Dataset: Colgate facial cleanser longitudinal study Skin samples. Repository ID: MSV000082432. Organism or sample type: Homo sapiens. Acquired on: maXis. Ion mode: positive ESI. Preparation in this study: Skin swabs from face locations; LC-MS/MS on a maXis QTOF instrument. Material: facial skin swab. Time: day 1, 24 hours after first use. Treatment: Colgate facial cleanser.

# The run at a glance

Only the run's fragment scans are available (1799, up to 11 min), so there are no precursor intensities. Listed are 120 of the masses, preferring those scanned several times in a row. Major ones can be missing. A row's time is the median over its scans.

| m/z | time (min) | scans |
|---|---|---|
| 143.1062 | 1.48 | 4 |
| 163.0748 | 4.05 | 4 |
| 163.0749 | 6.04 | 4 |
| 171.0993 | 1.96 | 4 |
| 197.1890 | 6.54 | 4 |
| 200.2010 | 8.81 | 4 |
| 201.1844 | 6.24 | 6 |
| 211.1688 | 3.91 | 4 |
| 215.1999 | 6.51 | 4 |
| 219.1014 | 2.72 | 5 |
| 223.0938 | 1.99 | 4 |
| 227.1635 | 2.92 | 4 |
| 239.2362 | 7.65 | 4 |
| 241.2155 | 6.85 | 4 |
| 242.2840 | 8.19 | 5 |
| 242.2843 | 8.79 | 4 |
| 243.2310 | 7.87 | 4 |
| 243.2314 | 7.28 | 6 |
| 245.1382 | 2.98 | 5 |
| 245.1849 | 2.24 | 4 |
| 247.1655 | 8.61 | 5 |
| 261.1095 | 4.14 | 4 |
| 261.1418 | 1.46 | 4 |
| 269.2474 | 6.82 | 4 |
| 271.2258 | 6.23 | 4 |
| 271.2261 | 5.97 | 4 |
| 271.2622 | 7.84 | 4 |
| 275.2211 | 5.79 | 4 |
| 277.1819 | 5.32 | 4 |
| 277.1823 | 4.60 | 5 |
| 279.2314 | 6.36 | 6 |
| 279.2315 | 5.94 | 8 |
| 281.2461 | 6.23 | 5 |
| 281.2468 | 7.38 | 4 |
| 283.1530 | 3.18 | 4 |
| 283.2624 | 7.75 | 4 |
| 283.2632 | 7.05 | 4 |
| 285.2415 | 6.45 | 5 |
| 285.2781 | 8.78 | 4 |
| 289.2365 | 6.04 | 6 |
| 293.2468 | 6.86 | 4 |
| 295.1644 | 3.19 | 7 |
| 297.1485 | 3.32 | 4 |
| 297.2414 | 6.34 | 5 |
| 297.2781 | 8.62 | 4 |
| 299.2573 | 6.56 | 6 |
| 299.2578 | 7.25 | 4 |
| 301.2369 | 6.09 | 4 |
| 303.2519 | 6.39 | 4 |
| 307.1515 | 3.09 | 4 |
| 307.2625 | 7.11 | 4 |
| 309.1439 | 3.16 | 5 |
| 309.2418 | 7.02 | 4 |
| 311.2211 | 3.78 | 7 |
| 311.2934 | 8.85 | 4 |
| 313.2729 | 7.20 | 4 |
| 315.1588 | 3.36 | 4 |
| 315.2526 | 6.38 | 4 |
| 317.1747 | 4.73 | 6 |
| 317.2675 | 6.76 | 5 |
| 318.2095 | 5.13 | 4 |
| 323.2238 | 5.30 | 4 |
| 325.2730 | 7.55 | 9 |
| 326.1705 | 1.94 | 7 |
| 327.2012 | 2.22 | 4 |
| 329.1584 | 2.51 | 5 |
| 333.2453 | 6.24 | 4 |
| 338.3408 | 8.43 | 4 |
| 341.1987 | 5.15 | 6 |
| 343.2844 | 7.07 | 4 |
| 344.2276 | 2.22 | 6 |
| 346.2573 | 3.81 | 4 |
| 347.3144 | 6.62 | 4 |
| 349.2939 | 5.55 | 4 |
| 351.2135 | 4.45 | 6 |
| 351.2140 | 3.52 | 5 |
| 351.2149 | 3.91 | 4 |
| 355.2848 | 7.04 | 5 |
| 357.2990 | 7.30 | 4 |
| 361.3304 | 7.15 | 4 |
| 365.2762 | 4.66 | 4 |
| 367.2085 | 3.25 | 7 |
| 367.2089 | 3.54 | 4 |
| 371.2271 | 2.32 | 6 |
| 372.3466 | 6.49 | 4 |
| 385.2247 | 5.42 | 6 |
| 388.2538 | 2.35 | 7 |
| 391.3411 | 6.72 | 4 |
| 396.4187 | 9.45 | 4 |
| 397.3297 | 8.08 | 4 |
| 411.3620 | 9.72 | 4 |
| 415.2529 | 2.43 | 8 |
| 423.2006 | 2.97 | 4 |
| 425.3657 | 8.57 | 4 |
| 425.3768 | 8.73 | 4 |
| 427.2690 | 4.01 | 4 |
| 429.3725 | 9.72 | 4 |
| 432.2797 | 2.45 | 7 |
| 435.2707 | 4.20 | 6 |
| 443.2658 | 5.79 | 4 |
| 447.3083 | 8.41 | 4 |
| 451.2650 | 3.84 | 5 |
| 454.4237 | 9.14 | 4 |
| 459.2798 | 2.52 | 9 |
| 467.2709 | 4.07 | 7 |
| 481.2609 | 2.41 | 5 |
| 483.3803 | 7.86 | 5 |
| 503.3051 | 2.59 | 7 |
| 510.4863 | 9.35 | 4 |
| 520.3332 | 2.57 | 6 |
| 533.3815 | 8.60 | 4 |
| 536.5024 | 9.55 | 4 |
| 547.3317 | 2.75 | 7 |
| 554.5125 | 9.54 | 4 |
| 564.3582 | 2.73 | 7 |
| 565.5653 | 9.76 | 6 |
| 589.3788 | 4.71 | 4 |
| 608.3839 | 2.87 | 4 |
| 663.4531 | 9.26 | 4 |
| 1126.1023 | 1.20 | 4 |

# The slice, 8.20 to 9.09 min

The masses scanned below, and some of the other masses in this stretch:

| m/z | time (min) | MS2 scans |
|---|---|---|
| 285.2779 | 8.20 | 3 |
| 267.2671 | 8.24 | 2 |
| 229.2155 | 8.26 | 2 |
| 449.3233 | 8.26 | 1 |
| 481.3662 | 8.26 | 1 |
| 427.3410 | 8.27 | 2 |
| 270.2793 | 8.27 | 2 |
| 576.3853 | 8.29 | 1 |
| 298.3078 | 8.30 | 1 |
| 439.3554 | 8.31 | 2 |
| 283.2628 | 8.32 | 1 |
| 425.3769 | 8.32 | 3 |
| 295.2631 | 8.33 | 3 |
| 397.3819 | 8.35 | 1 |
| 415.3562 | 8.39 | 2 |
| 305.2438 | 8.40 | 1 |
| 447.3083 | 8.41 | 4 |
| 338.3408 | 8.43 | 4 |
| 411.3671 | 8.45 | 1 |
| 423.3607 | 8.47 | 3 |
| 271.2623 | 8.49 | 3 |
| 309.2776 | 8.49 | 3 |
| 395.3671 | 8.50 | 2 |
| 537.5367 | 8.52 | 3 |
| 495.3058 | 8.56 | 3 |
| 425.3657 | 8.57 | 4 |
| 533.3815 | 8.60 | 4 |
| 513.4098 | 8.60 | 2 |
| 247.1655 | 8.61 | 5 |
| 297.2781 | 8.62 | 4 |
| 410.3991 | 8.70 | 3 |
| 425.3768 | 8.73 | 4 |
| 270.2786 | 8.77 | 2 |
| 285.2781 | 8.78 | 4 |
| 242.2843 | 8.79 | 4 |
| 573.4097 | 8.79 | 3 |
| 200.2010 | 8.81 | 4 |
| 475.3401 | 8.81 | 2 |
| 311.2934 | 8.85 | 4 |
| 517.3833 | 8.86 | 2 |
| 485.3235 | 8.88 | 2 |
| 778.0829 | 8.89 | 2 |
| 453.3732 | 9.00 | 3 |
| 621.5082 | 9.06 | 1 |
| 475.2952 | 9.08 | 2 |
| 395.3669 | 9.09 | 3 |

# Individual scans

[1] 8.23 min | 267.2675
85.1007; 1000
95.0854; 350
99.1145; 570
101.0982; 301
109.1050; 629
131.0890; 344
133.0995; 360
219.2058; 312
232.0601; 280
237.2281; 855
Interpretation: C18H35O+; most likely C18H34O as [M+H]+. No structure assigned.

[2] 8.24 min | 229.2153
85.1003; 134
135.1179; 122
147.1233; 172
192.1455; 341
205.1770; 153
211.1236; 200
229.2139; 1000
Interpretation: Composition C14H29O2+; not identified further. A better scan would help confirm this.

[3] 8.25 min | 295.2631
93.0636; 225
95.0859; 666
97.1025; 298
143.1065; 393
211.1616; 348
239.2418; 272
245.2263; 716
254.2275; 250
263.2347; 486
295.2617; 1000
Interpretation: Composition C19H35O2+; not identified further.

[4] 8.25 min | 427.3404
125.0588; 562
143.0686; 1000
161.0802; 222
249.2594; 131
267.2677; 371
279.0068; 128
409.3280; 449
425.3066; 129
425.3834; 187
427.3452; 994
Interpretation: Neutral losses: H2O to 409.3280. Formula: undetermined. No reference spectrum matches.

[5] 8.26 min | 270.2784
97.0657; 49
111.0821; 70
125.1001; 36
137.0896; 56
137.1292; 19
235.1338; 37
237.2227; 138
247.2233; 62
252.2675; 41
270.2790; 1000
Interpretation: Best ion formula, uncertain: C17H36NO+.

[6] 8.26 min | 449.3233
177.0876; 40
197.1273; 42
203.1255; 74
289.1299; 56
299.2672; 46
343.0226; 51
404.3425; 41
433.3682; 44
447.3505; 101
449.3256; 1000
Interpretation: Best ion formula, uncertain: C25H46NaO5+. Another ion of the same compound would help confirm this.

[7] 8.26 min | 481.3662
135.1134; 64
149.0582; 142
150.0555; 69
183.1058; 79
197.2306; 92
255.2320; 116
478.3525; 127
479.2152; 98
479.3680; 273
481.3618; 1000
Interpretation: Best ion formula, uncertain: C30H50NaO3+. Another ion of the same compound would help confirm this.

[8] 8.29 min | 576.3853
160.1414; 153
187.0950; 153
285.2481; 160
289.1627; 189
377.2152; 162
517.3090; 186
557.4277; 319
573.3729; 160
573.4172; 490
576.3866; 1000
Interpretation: Neutral losses: C3H9N to 517.3090. Formula: undetermined. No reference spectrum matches.

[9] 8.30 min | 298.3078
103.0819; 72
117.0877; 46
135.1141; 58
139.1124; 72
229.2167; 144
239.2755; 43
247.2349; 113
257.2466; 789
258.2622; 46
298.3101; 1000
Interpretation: Composition C19H40NO+; not identified further. A better scan would help confirm this. Much of the strong signal is not assigned to this ion.

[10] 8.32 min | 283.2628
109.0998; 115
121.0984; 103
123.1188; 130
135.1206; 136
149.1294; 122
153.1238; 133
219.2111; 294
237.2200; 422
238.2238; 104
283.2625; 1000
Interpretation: Composition C18H35O2+; not identified further. A better scan would help confirm this.

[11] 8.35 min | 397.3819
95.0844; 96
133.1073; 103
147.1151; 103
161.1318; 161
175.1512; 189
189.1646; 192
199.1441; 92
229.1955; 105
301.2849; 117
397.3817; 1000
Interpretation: Composition C29H49+; not identified further.

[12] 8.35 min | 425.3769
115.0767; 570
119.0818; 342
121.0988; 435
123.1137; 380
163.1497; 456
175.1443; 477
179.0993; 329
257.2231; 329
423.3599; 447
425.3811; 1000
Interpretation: Formula: undetermined. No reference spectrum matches.

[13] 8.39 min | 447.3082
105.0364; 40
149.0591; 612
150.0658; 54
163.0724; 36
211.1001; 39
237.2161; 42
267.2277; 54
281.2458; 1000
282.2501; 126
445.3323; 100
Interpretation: C27H43O5+; most likely C27H42O5 as [M+H]+. No structure assigned. Class: Benzene and substituted derivatives. A better scan would help confirm this.
Possible structures for C27H42O5 [M+H]+ (probability):
  CCCCCCC=CCCCCCCCC(=O)OCCOCCOC(=O)c1ccccc1 (in silico) 17%
  none of these 83%
Peak assignments:
  m/z 281.2458 C18H33O2+
  m/z 149.0591 C9H9O2+

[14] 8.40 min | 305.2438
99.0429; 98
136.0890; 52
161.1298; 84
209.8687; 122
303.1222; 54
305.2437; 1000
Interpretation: Composition C18H34NaO2+; not identified further. Another ion of the same compound would help confirm this.

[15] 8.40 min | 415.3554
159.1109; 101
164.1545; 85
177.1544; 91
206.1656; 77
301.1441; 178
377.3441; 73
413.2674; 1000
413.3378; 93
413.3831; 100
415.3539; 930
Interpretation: Best ion formula, uncertain: C28H47O2+. A better scan would help confirm this.

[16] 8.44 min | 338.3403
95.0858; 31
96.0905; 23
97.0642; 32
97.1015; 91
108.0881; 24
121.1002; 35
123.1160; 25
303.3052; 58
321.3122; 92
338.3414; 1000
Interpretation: A weak lead: FA 22:1 amide, C22H43NO, [M+H]+.
Peak assignments:
  m/z 338.3414 precursor
  m/z 321.3122 C22H41O+ (NH3 lost)
  m/z 303.3052 C22H39+ (H2O + NH3 lost)
  m/z 123.1160 C9H15+
  m/z 121.1002 C9H13+
  m/z 97.1015 C7H13+
  m/z 97.0642 C6H9O+
  m/z 95.0858 C7H11+

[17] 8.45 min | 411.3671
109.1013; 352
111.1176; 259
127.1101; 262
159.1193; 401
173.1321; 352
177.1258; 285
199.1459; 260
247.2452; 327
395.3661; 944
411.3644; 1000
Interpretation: Low-mass fragments fit 173.1321 C13H17+, 111.1176 C8H15+, 109.1013 C8H13+. Formula: undetermined. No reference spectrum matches.

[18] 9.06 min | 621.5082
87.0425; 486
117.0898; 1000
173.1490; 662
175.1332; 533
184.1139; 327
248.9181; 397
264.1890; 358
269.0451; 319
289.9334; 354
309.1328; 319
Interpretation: Best ion formula, uncertain: C38H69O6+. Much of the strong signal is not assigned to this ion.

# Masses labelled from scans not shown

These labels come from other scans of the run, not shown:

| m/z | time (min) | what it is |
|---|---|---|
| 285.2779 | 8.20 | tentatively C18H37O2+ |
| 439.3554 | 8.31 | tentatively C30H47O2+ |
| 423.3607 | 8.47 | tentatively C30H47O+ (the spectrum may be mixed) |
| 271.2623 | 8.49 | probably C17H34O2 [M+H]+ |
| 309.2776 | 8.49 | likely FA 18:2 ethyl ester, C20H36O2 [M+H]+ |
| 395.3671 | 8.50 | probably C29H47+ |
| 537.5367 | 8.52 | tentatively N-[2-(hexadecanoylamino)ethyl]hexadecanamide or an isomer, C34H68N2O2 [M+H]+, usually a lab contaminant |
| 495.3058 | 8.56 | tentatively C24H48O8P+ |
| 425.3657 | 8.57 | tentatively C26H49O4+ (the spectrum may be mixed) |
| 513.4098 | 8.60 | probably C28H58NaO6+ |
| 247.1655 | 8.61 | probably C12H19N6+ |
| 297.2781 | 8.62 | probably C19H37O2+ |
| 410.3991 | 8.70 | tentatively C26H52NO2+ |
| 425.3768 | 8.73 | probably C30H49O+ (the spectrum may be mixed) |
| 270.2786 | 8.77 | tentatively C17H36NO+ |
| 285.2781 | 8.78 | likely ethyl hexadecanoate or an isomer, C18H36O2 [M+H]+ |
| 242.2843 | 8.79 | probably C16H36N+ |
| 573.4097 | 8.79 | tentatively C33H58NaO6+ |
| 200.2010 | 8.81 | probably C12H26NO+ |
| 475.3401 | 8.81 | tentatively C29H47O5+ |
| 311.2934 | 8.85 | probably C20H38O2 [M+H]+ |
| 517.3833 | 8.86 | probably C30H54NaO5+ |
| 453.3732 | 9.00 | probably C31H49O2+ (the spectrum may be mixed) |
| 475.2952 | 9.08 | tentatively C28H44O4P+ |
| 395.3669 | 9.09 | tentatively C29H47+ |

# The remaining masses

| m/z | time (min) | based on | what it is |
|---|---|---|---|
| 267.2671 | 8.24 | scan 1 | probably C18H34O [M+H]+ |
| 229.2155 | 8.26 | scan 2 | probably C14H29O2+ |
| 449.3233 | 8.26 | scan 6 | tentatively C25H46NaO5+ |
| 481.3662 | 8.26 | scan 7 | tentatively C30H50NaO3+ |
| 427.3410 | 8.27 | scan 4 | no label |
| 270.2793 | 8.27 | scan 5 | tentatively C17H36NO+ |
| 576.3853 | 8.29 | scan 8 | no label |
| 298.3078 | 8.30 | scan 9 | probably C19H40NO+ (the spectrum may be mixed) |
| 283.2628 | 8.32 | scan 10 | probably C18H35O2+ |
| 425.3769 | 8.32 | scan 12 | no label |
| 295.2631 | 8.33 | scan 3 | probably C19H35O2+ |
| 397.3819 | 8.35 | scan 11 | probably C29H49+ |
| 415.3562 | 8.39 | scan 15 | tentatively C28H47O2+ |
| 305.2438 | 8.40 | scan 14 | probably C18H34NaO2+ |
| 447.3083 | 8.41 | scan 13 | probably C27H42O5 [M+H]+ |
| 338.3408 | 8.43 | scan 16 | tentatively FA 22:1 amide, C22H43NO [M+H]+, usually a lab contaminant |
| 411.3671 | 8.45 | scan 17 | no label |
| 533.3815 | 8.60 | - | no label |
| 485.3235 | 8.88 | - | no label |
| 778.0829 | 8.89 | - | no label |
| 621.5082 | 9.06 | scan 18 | tentatively C38H69O6+ (the spectrum may be mixed) |